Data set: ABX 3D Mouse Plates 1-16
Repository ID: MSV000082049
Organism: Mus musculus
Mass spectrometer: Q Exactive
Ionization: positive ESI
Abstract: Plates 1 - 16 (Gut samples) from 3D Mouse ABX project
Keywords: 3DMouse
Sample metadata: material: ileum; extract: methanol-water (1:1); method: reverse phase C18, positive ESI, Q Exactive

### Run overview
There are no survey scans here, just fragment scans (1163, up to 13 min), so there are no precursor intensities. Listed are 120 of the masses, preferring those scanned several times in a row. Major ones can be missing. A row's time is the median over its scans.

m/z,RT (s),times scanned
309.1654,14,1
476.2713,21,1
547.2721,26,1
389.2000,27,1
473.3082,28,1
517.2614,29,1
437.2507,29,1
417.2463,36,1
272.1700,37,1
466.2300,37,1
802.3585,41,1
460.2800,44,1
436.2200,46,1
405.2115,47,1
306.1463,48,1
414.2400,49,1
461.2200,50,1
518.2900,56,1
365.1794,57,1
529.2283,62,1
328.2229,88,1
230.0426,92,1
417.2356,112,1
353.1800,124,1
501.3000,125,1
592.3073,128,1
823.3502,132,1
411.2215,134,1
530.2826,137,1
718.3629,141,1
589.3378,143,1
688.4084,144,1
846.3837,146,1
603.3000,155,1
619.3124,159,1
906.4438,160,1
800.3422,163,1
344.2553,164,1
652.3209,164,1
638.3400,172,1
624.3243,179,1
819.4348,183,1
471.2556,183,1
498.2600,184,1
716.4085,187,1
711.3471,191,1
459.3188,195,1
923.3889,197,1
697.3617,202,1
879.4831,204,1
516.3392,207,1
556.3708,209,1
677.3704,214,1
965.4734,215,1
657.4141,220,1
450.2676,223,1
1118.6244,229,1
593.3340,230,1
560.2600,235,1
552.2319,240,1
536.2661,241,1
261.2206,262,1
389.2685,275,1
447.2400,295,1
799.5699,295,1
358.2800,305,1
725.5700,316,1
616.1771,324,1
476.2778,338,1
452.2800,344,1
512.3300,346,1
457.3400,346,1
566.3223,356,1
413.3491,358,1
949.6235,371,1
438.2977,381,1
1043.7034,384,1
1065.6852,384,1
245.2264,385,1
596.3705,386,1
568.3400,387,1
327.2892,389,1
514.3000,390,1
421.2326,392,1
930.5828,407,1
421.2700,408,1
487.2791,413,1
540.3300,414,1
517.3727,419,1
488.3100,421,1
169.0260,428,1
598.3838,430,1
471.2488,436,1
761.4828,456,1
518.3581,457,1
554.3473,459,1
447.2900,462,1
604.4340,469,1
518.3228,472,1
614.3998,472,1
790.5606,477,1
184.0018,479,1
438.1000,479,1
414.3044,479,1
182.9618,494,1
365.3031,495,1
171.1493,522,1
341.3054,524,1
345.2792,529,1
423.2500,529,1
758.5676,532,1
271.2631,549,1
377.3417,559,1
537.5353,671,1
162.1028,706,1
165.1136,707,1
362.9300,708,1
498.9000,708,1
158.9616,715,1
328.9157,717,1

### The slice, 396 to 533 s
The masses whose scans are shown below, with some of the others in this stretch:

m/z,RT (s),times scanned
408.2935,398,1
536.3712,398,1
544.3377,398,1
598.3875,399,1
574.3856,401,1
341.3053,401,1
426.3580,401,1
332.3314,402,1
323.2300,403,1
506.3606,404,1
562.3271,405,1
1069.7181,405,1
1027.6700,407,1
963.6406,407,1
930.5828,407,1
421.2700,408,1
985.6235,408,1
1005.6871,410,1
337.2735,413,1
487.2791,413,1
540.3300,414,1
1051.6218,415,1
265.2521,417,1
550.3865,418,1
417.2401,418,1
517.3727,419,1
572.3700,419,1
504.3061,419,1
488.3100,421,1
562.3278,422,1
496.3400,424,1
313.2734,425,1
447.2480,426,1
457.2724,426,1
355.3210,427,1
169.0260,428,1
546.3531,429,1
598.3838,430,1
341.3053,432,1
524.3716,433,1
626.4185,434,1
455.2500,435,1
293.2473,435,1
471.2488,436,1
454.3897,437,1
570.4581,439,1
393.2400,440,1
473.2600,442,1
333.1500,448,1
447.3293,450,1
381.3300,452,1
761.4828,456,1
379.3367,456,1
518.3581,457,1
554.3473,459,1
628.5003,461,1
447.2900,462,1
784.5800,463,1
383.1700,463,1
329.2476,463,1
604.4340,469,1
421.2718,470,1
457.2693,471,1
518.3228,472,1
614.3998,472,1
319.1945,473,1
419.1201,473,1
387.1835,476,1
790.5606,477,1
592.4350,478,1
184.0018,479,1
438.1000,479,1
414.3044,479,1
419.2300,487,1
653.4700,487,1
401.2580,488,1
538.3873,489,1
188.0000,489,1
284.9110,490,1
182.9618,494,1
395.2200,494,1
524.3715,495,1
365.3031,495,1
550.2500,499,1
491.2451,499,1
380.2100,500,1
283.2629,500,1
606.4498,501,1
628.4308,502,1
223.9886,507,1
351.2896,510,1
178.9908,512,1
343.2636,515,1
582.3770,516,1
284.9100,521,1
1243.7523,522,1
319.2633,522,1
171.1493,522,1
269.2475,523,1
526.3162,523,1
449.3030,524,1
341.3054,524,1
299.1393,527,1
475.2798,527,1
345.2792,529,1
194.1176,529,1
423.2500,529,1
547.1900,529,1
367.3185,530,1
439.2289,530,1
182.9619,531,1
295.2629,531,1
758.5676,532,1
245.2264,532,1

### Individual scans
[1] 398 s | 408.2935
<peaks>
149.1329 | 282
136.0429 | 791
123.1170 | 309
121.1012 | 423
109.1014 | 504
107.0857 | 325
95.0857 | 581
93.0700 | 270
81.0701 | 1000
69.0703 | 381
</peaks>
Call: Likely formula C24H41NO2S ([M+H]+, ion C24H42NO2S+). Class: Prenol lipids.
Structure candidates for C24H41NO2S [M+H]+, most likely first: COC(=O)C(N)CSCC=C(C)CCC=C(C)CCC=C(C)CCC=C(C)C 37%; COC(=O)C(CS)NCC=C(C)CCC=C(C)CCC=C(C)CCC=C(C)C 4%; COC(=O)C(N)CSC(C=C(C)CCC=C(C)C)CC=C(C)CCC=C(C)C 3%; something else 56%
Annotated peaks: m/z 69.0703 C5H9+; m/z 81.0701 C6H9+; m/z 93.0700 C7H9+; m/z 95.0857 C7H11+; m/z 107.0857 C8H11+; m/z 109.1014 C8H13+; m/z 121.1012 C9H13+; m/z 123.1170 C9H15+; m/z 136.0429 C4H10NO2S+; m/z 149.1329 C11H17+

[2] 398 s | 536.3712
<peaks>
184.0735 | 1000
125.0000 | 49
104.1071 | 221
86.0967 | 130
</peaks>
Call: Lipid: LPC 19:1 (C27H54NO7P, [M+H]+). The chain is known only by its carbons and double bonds.
Annotated peaks: m/z 86.0967 C5H12N+; m/z 104.1071 C5H14NO+; m/z 125.0000 C2H6O4P+; m/z 184.0735 C5H15NO4P+

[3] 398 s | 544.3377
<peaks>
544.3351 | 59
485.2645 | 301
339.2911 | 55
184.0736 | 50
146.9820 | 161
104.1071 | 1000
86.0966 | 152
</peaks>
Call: Lipid LPC 18:1 (C26H52NO7P, [M+Na]+), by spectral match. Double-bond position and branching are not determined. Belongs to lysophosphatidylcholine.
Annotated peaks: m/z 86.0966 C5H12N+; m/z 104.1071 C5H14NO+; m/z 146.9820 C2H5NaO4P+; m/z 339.2911 C21H39O3+; m/z 485.2645 C23H43NaO7P+ loss of C3H9N; m/z 544.3351 C26H52NNaO7P+ (precursor)

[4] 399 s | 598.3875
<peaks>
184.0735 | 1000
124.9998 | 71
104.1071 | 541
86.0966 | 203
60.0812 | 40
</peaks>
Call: Fragments are those of a lysophosphatidylcholine. Mass fits LPC 24:5, C32H56NO7P, as [M+H]+.
Annotated peaks: m/z 60.0812 C3H10N+; m/z 86.0966 C5H12N+; m/z 104.1071 C5H14NO+; m/z 124.9998 C2H6O4P+; m/z 184.0735 C5H15NO4P+

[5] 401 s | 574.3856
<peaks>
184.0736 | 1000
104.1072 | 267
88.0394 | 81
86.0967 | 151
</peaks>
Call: lysophosphatidylcholine; LPC 22:3; C30H56NO7P; [M+H]+. The chain is known only by its carbons and double bonds.
Annotated peaks: m/z 86.0967 C5H12N+; m/z 88.0394 C3H6NO2+; m/z 104.1072 C5H14NO+; m/z 184.0736 C5H15NO4P+

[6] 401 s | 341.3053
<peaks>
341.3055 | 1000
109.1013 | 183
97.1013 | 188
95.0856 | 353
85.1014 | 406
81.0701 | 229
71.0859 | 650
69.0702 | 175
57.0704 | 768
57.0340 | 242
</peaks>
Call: The ion is C21H41O3+. Class: Glycerolipids.
Annotated peaks: m/z 57.0340 C3H5O+; m/z 57.0704 C4H9+; m/z 69.0702 C5H9+; m/z 71.0859 C5H11+; m/z 81.0701 C6H9+; m/z 85.1014 C6H13+; m/z 95.0856 C7H11+; m/z 97.1013 C7H13+; m/z 109.1013 C8H13+; m/z 341.3055 C21H41O3+ (precursor)

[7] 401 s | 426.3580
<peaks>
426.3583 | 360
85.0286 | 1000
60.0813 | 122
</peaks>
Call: The ion is C25H48NO4+. Class: Fatty Acyls.
Annotated peaks: m/z 60.0813 C3H10N+; m/z 85.0286 C4H5O2+; m/z 426.3583 C25H48NO4+ (precursor)

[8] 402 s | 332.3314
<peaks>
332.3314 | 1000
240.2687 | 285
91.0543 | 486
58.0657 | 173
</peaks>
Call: The ion is C23H42N+. Class: Benzene and substituted derivatives.
Annotated peaks: m/z 58.0657 C3H8N+; m/z 91.0543 C7H7+; m/z 240.2687 C16H34N+ loss of C7H8; m/z 332.3314 C23H42N+ (precursor)

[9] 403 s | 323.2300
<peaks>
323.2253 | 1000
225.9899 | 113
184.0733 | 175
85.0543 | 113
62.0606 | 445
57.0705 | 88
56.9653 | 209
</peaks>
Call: Low-mass fragments fit 62.0606 C2H8NO+, 57.0705 C4H9+.

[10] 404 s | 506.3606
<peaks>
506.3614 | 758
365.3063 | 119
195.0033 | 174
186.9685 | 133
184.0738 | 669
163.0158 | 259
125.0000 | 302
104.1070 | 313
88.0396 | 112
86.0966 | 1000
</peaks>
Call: The ion is C26H53NO6P+. Class: Glycerophospholipids. May be an in-source fragment.
Annotated peaks: m/z 86.0966 C5H12N+; m/z 88.0396 C3H6NO2+; m/z 104.1070 C5H14NO+; m/z 125.0000 C2H6O4P+; m/z 163.0158 C5H8O4P+; m/z 184.0738 C5H15NO4P+; m/z 365.3063 C23H41O3+; m/z 506.3614 C26H53NO6P+ (precursor)

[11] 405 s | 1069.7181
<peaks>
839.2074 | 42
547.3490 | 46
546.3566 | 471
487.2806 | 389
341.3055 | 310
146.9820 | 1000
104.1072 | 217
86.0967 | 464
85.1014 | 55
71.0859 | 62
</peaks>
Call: The ion is C52H108N2NaO14P2+. Class: Glycerophospholipids.
Annotated peaks: m/z 71.0859 C5H11+; m/z 85.1014 C6H13+; m/z 86.0967 C5H12N+; m/z 104.1072 C5H14NO+; m/z 146.9820 C2H5NaO4P+

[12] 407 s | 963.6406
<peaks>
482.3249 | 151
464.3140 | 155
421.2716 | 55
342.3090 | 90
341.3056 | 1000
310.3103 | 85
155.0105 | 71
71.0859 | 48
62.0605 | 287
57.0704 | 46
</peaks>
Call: The ion is C46H97N2O14P2+. Class: Glycerophospholipids.
Annotated peaks: m/z 57.0704 C4H9+; m/z 62.0605 C2H8NO+; m/z 71.0859 C5H11+; m/z 155.0105 C3H8O5P+; m/z 310.3103 C20H40NO+; m/z 341.3056 C21H41O3+; m/z 464.3140 C23H47NO6P+; m/z 482.3249 C23H49NO7P+

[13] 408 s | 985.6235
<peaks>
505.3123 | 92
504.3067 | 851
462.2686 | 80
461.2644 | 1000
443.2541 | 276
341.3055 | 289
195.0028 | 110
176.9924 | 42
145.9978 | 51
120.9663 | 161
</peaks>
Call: The ion is C46H96N2NaO14P2+. Class: Glycerophospholipids.
Annotated peaks: m/z 145.9978 C2H6NNaO3P+; m/z 176.9924 C3H7NaO5P+; m/z 195.0028 C3H9NaO6P+; m/z 504.3067 C23H48NNaO7P+

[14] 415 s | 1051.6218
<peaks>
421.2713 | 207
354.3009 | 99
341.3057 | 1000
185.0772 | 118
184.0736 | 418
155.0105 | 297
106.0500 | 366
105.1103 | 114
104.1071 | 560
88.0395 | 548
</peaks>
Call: The ion is C48H97N2O18P2+. Class: Glycerophospholipids.
Annotated peaks: m/z 88.0395 C3H6NO2+; m/z 104.1071 C5H14NO+; m/z 106.0500 C3H8NO3+; m/z 155.0105 C3H8O5P+; m/z 184.0736 C5H15NO4P+; m/z 341.3057 C21H41O3+; m/z 354.3009 C21H40NO3+

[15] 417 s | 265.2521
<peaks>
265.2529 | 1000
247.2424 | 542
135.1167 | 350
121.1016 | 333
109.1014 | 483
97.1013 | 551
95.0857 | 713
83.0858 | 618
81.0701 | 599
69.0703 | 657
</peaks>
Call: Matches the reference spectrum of FA 18:1: C18H34O2, ion [M+H-H2O]+. Double-bond position and branching are not determined. (fatty acid).
Annotated peaks: m/z 69.0703 C5H9+ loss of C13H24O; m/z 81.0701 C6H9+ loss of C12H24O; m/z 83.0858 C6H11+ loss of C12H22O; m/z 95.0857 C7H11+ loss of C11H22O; m/z 97.1013 C7H13+ loss of C11H20O; m/z 109.1014 C8H13+ loss of C10H20O; m/z 121.1016 C9H13+ loss of C9H20O; m/z 135.1167 C10H15+ loss of C8H18O; m/z 247.2424 C18H31+ loss of H2O; m/z 265.2529 C18H33O+ (precursor)

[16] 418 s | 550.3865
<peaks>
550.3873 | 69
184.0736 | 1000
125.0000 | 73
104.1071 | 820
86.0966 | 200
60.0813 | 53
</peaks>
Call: LPC 20:1, C28H56NO7P, [M+H]+; lysophosphatidylcholine by its class-specific fragments.
Annotated peaks: m/z 60.0813 C3H10N+; m/z 86.0966 C5H12N+; m/z 104.1071 C5H14NO+; m/z 125.0000 C2H6O4P+; m/z 184.0736 C5H15NO4P+; m/z 550.3873 C28H57NO7P+ (precursor)

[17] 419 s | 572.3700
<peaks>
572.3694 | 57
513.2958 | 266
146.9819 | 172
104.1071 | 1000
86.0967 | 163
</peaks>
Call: Comes out with scan 16, and the two masses fit one molecule, C28H56NO7P, as [M+H]+ there and [M+Na]+ here. So this ion is probably C28H56NNaO7P+.
Annotated peaks: m/z 86.0967 C5H12N+; m/z 104.1071 C5H14NO+; m/z 146.9819 C2H5NaO4P+; m/z 513.2958 C25H47NaO7P+ loss of C3H9N; m/z 572.3694 C28H56NNaO7P+ (precursor)

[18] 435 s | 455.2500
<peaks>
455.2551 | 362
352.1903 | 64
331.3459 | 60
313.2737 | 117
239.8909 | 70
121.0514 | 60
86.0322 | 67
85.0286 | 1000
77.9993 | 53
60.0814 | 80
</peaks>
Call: Low-mass fragments fit 121.0514 C5H5N4+, 85.0286 C4H5O2+, 60.0814 C3H10N+. Ranked ion formulas (unconfirmed): C21H35N4O7+, score 0.09.

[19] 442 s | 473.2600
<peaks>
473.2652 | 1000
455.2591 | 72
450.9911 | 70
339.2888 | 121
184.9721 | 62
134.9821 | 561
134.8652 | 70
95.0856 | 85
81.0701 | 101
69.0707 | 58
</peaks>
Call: Low-mass fragments fit 95.0856 C7H11+, 81.0701 C6H9+.

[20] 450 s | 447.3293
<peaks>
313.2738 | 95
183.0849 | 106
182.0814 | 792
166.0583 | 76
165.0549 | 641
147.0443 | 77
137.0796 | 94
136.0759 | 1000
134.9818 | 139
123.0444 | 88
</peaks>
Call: Ion formula probably C27H44NO4+. The selected precursor is its M+1 isotope peak.

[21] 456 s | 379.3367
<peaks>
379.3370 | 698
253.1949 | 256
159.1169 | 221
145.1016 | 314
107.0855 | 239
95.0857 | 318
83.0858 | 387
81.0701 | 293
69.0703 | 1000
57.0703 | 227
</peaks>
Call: Ion formula probably C28H43+. Class: Steroids and steroid derivatives.
Annotated peaks: m/z 57.0703 C4H9+; m/z 69.0703 C5H9+; m/z 81.0701 C6H9+; m/z 83.0858 C6H11+; m/z 95.0857 C7H11+; m/z 107.0855 C8H11+; m/z 145.1016 C11H13+; m/z 159.1169 C12H15+; m/z 253.1949 C19H25+ loss of C9H18; m/z 379.3370 C28H43+ (precursor)

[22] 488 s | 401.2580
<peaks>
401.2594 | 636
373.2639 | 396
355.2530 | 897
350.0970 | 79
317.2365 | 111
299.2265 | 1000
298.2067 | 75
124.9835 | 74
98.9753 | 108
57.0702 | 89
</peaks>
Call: Losses from the precursor: CO to 373.2639, CH2O2 to 355.2530. Low-mass fragments fit 57.0702 C4H9+. Ranked ion formulas (unconfirmed): C19H37N4O3S+, score 0.20.

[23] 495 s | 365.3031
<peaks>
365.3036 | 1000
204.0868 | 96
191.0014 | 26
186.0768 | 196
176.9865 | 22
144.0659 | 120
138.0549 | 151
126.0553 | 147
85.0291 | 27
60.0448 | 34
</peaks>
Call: Low-mass fragments fit 144.0659 C6H10NO3+, 138.0549 C7H8NO2+, 126.0553 C6H8NO2+, 85.0291 C4H5O2+, 60.0448 C2H6NO+.

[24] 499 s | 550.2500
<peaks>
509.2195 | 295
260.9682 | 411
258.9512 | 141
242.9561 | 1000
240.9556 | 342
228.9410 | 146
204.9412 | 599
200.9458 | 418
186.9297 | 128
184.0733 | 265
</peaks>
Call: Ion formula probably C24H40NO13+. This spectrum alone may not be enough to confirm it. Much of the strong signal is not assigned to this ion.

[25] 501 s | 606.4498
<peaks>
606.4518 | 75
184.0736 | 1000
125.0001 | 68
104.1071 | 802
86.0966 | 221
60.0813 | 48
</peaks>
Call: [M+H]+ of LPC 24:1, C32H64NO7P (rule-based lipid annotation). Double-bond position and branching are not determined.
Annotated peaks: m/z 60.0813 C3H10N+; m/z 86.0966 C5H12N+; m/z 104.1071 C5H14NO+; m/z 125.0001 C2H6O4P+; m/z 184.0736 C5H15NO4P+; m/z 606.4518 C32H65NO7P+ (precursor)

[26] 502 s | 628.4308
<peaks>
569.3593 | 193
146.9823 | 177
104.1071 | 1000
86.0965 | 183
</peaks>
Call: Comes out with scan 25, and together they fit one molecule, C32H64NO7P, as [M+H]+ there and [M+Na]+ here. Probably LPC 24:1, C32H64NO7P, as [M+Na]+.
Annotated peaks: m/z 86.0965 C5H12N+; m/z 104.1071 C5H14NO+; m/z 146.9823 C2H5NaO4P+; m/z 569.3593 C29H55NaO7P+ loss of C3H9N

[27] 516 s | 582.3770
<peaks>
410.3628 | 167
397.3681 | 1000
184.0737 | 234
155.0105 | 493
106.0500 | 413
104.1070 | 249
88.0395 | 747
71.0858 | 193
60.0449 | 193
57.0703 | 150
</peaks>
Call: A weak lead: LPS 22:0, C28H56NO9P, [M+H]+.
Annotated peaks: m/z 57.0703 C4H9+; m/z 60.0449 C2H6NO+; m/z 71.0858 C5H11+; m/z 88.0395 C3H6NO2+; m/z 104.1070 C5H14NO+; m/z 106.0500 C3H8NO3+; m/z 155.0105 C3H8O5P+; m/z 184.0737 C5H15NO4P+; m/z 397.3681 C25H49O3+ loss of C3H8NO6P; m/z 410.3628 C25H48NO3+ loss of C3H9O6P

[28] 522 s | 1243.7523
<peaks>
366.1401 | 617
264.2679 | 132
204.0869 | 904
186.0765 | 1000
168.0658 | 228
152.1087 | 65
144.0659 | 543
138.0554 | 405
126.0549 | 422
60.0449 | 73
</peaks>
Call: [M+H]+ of C60H110N2O24; a weak lead is iGb4Cer t18:0/16:1, CCCCCCC=CCCCCCCCC(=O)NC(COC1OC(CO)C(OC2OC(CO)C(O)C(OC3OC(CO)C(O)C(OC4OC(CO)C(O)C(O)C4NC(C)=O)C3O)C2O)C(O)C1O)C(O)C(O)CCCCCCCCCCCCCC or something close to it. Class: Sphingolipids.
Annotated peaks: m/z 60.0449 C2H6NO+; m/z 126.0549 C6H8NO2+; m/z 138.0554 C7H8NO2+; m/z 144.0659 C6H10NO3+; m/z 168.0658 C8H10NO3+; m/z 186.0765 C8H12NO4+; m/z 204.0869 C8H14NO5+; m/z 264.2679 C18H34N+; m/z 366.1401 C14H24NO10+

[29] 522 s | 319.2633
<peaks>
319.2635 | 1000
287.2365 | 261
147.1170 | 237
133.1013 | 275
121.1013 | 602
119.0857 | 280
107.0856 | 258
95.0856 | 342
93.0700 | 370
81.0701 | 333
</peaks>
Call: A weak lead: FA 20:3;O methyl ester, C21H36O3, [M+H-H2O]+.
Annotated peaks: m/z 81.0701 C6H9+; m/z 93.0700 C7H9+; m/z 95.0856 C7H11+; m/z 107.0856 C8H11+; m/z 119.0857 C9H11+; m/z 121.1013 C9H13+ loss of C12H22O2; m/z 133.1013 C10H13+ loss of C11H22O2; m/z 147.1170 C11H15+ loss of C10H20O2; m/z 287.2365 C20H31O+ loss of CH4O; m/z 319.2635 C21H35O2+ (precursor)

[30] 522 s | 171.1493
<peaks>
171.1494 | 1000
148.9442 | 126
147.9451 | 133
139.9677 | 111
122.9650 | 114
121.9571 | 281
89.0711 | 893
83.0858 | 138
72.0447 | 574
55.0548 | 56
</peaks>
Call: Likely formula C9H18N2O ([M+H]+, ion C9H19N2O+). A better scan would help confirm this.
Structure candidates for C9H18N2O [M+H]+, most likely first: 3-Cyclohexyl-1,1-dimethylurea, CN(C)C(=O)NC1CCCCC1 44%; something else 56%
Annotated peaks: m/z 55.0548 C4H7+ loss of C5H12N2O; m/z 72.0447 C3H6NO+ loss of C6H13N; m/z 83.0858 C6H11+ loss of C3H8N2O; m/z 89.0711 C3H9N2O+ loss of C6H10; m/z 171.1494 C9H19N2O+ (precursor)

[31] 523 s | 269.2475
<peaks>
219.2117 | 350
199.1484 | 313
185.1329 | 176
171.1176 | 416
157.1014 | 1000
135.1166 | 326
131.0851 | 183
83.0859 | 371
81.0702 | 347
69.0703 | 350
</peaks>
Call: The ion is C17H33O2+.
Annotated peaks: m/z 69.0703 C5H9+; m/z 81.0702 C6H9+ loss of C11H24O2; m/z 83.0859 C6H11+ loss of C11H22O2; m/z 135.1166 C10H15+; m/z 219.2117 C16H27+

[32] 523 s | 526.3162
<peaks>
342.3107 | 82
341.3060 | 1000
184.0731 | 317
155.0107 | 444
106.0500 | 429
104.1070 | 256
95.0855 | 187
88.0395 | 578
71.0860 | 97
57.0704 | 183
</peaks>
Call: A weak lead: LPS 18:0, C24H48NO9P, [M+H]+.
Annotated peaks: m/z 57.0704 C4H9+; m/z 71.0860 C5H11+; m/z 88.0395 C3H6NO2+; m/z 95.0855 C7H11+; m/z 104.1070 C5H14NO+; m/z 106.0500 C3H8NO3+; m/z 155.0107 C3H8O5P+; m/z 184.0731 C5H15NO4P+; m/z 341.3060 C21H41O3+ loss of C3H8NO6P

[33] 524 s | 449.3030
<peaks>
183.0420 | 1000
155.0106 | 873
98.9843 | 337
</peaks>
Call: Ion formula probably C23H46O6P+. A better scan would help confirm this.
Annotated peaks: m/z 98.9843 H4O4P+; m/z 155.0106 C3H8O5P+; m/z 183.0420 C5H12O5P+

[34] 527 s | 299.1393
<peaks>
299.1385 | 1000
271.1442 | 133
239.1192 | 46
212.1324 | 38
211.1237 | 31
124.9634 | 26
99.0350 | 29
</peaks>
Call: Likely formula C17H18N2O3 ([M+H]+, ion C17H19N2O3+).
Structure candidates for C17H18N2O3 [M+H]+, most likely first: COC(=O)N1C(=O)C(=Cc2[nH]c(C)cc2C)C2=CCCC=C21 14%; CN(C)c1ccc2c(c1)CCC(=O)C1=C2NC(C(=O)O)C=C1 10%; methyl 1-(8-formylquinolin-7-yl)piperidine-2-carboxylate, COC(=O)C1CCCCN1c1ccc2cccnc2c1C=O 7%; COC(=O)CN1C(=O)Cn2c3c(c4cccc1c42)CCCC3 7%; COC(=O)C(C)NC(=O)c1ccc(-c2cccc(C)c2)nc1 7%; something else 55%
Annotated peaks: m/z 211.1237 C14H15N2+ loss of C3H4O3; m/z 239.1192 C15H15N2O+ loss of C2H4O2; m/z 271.1442 C16H19N2O2+ loss of CO; m/z 299.1385 C17H19N2O3+ (precursor)

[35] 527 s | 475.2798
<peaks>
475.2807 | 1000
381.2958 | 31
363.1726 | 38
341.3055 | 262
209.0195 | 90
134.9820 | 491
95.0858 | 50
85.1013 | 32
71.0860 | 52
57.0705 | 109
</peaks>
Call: [M+Na]+ of C22H45O7P; a weak lead is CCCCCCCCCCCCCCCCCC(=O)OCC(O)COP(=O)(O)OC or something close to it. Class: Glycerophospholipids.
Annotated peaks: m/z 57.0705 C4H9+; m/z 71.0860 C5H11+; m/z 85.1013 C6H13+; m/z 95.0858 C7H11+; m/z 134.9820 CH5NaO4P+; m/z 209.0195 C4H11NaO6P+; m/z 341.3055 C21H41O3+ loss of CH4NaO4P; m/z 475.2807 C22H45NaO7P+ (precursor)

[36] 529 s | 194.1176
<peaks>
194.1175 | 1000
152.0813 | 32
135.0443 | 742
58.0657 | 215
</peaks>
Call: [M]+ of C11H16NO2; best candidate, uncertain: (4-carboxyphenyl)methyl-trimethylazanium, C[N+](C)(C)Cc1ccc(C(=O)O)cc1.
Structure candidates for C11H16NO2 [M]+, most likely first: (4-carboxyphenyl)methyl-trimethylazanium, C[N+](C)(C)Cc1ccc(C(=O)O)cc1 57%; (3-carboxyphenyl)methyl-trimethylazanium, C[N+](C)(C)Cc1cccc(C(=O)O)c1 6%; something else 37%
Annotated peaks: m/z 58.0657 C3H8N+ loss of C8H8O2; m/z 135.0443 C8H7O2+ loss of C3H9N; m/z 194.1175 C11H16NO2+ (precursor)

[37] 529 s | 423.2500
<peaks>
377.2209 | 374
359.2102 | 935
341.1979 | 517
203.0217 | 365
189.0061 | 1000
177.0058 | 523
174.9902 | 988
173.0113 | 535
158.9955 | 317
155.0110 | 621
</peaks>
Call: Not annotated.

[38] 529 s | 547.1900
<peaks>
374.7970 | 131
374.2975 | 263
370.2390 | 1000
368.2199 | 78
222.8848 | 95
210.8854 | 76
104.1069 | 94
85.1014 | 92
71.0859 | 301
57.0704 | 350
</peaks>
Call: Low-mass fragments fit 104.1069 C5H14NO+, 85.1014 C6H13+, 71.0859 C5H11+, 57.0704 C4H9+.

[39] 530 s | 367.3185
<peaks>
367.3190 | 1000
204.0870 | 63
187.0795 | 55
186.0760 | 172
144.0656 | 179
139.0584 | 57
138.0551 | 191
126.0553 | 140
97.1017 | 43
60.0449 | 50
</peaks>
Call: Low-mass fragments fit 144.0656 C6H10NO3+, 138.0551 C7H8NO2+, 126.0553 C6H8NO2+, 97.1017 C7H13+, 60.0449 C2H6NO+.

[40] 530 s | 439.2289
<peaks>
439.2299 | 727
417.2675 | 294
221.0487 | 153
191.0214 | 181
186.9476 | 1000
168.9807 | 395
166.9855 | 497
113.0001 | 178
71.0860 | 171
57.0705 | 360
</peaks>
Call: Low-mass fragments fit 71.0860 C5H11+, 57.0705 C4H9+.

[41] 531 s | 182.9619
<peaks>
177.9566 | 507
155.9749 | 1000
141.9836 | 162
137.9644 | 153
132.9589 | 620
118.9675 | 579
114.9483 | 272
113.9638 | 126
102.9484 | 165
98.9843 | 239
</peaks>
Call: Likely inorganic or metal-containing ion.

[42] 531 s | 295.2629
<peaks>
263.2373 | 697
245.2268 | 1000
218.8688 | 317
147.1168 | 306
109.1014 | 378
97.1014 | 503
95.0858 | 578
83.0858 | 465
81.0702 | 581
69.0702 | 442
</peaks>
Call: A weak lead: FA 18:1;O methyl ester, C19H36O3, [M+H-H2O]+.
Annotated peaks: m/z 69.0702 C5H9+; m/z 81.0702 C6H9+; m/z 83.0858 C6H11+; m/z 95.0858 C7H11+; m/z 97.1014 C7H13+ loss of C12H22O2; m/z 109.1014 C8H13+ loss of C11H22O2; m/z 147.1168 C11H15+; m/z 245.2268 C18H29+; m/z 263.2373 C18H31O+ loss of CH4O

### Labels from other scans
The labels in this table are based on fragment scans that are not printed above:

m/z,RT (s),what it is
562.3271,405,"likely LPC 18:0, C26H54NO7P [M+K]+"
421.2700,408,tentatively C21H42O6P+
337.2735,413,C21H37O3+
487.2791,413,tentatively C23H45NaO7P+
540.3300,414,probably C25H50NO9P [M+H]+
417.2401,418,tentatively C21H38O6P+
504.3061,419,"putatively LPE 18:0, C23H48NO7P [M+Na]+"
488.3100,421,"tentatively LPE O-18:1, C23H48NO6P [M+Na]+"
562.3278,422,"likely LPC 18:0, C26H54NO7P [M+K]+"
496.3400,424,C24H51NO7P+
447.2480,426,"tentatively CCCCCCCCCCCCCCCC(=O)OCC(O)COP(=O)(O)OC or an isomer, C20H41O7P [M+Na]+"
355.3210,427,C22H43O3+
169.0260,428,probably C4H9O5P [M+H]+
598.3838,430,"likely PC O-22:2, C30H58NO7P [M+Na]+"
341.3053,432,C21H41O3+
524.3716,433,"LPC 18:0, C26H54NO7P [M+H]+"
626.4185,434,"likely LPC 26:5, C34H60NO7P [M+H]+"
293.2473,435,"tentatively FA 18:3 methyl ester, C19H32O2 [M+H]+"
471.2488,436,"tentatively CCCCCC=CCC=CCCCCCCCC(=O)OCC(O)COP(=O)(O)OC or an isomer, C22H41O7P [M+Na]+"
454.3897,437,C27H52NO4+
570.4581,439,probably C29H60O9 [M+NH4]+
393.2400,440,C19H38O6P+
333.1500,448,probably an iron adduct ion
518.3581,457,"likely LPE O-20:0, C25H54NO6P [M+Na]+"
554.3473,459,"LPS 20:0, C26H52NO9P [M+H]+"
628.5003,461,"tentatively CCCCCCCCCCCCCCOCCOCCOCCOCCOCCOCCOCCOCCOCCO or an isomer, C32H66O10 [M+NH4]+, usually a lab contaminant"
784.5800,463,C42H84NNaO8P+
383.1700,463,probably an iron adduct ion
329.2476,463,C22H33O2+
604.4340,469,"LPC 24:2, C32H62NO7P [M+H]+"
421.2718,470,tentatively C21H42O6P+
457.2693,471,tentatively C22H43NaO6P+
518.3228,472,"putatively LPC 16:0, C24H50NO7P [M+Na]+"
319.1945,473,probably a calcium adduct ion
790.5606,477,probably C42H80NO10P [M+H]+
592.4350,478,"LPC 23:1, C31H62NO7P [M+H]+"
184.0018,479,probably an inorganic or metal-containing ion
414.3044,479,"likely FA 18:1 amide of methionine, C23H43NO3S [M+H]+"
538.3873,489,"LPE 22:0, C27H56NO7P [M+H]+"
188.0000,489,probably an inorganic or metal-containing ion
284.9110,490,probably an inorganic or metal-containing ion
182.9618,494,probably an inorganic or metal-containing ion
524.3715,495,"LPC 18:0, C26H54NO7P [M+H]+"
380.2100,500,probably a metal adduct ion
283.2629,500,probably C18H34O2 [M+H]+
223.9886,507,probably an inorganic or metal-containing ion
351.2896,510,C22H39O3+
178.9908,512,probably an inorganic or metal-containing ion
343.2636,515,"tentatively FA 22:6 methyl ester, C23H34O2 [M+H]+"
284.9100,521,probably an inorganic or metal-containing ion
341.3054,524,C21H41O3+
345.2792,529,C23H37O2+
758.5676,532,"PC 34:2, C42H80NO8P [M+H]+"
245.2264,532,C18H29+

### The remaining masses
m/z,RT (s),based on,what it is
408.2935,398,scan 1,probably C24H41NO2S [M+H]+
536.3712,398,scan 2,"LPC 19:1, C27H54NO7P [M+H]+"
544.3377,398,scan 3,"putatively LPC 18:1, C26H52NO7P [M+Na]+"
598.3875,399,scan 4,"LPC 24:5, C32H56NO7P [M+H]+"
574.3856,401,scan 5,"LPC 22:3, C30H56NO7P [M+H]+"
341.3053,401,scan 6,C21H41O3+
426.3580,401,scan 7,C25H48NO4+
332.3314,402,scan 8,C23H42N+
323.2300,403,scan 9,not assigned
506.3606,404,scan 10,C26H53NO6P+
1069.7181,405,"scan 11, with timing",probably [2M+Na]+ of the molecule that gives 562.3271 (likely LPC 18:0)
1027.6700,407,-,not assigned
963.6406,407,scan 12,C46H97N2O14P2+
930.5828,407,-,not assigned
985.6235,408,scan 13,C46H96N2NaO14P2+
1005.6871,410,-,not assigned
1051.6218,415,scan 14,C48H97N2O18P2+
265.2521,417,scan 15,"putatively FA 18:1, C18H34O2 [M+H-H2O]+"
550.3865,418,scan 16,"LPC 20:1, C28H56NO7P [M+H]+"
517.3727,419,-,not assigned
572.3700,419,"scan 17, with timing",probably [M+Na]+ of the molecule that gives 550.3865 (LPC 20:1)
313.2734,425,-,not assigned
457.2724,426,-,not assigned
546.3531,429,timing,probably [M+Na]+ of the molecule that gives 524.3716 (LPC 18:0)
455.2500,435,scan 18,not assigned
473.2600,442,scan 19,not assigned
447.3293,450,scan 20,perhaps an isotope peak of C27H44NO4+
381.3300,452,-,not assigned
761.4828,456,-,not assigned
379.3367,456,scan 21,tentatively C28H43+
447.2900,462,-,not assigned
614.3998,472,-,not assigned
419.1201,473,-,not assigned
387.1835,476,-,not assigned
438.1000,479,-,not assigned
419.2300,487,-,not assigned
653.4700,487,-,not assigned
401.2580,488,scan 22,not assigned
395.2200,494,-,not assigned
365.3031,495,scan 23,not assigned
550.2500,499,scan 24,tentatively C24H40NO13+ (the spectrum may be mixed)
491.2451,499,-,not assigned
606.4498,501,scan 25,"LPC 24:1, C32H64NO7P [M+H]+"
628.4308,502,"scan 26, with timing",probably [M+Na]+ of the molecule that gives 606.4498 (LPC 24:1)
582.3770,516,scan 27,"tentatively LPS 22:0, C28H56NO9P [M+H]+"
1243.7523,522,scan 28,"tentatively iGb4Cer t18:0/16:1 or an isomer, C60H110N2O24 [M+H]+"
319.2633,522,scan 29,"tentatively FA 20:3;O methyl ester, C21H36O3 [M+H-H2O]+"
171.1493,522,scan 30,probably C9H18N2O [M+H]+
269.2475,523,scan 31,C17H33O2+
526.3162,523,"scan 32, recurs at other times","tentatively LPS 18:0, C24H48NO9P [M+H]+ (perhaps background, or a peak's tail)"
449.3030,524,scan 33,tentatively C23H46O6P+
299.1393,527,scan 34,probably C17H18N2O3 [M+H]+
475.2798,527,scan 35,"tentatively CCCCCCCCCCCCCCCCCC(=O)OCC(O)COP(=O)(O)OC or an isomer, C22H45O7P [M+Na]+"
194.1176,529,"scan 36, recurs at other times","tentatively (4-carboxyphenyl)methyl-trimethylazanium, C11H16NO2 [M]+, usually a lab contaminant (perhaps background, or a peak's tail)"
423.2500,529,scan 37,not assigned
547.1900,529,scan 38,not assigned
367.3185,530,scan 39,not assigned
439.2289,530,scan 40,not assigned
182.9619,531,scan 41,probably an inorganic or metal-containing ion
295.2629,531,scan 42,"tentatively FA 18:1;O methyl ester, C19H36O3 [M+H-H2O]+"

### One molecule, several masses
- At 405 s, 2 masses probably come from one molecule, likely LPC 18:0 (C26H54NO7P): 562.3271 [M+K]+ and 1069.7181 [2M+Na]+.
- At 418 s, 2 masses probably come from one molecule, LPC 20:1 (C28H56NO7P): 550.3865 [M+H]+ and 572.3700 [M+Na]+.
- At 433 s, 2 masses probably come from one molecule, LPC 18:0 (C26H54NO7P): 524.3716 [M+H]+ and 546.3531 [M+Na]+.
- At 501 s, 2 masses probably come from one molecule, LPC 24:1 (C32H64NO7P): 606.4498 [M+H]+ and 628.4308 [M+Na]+.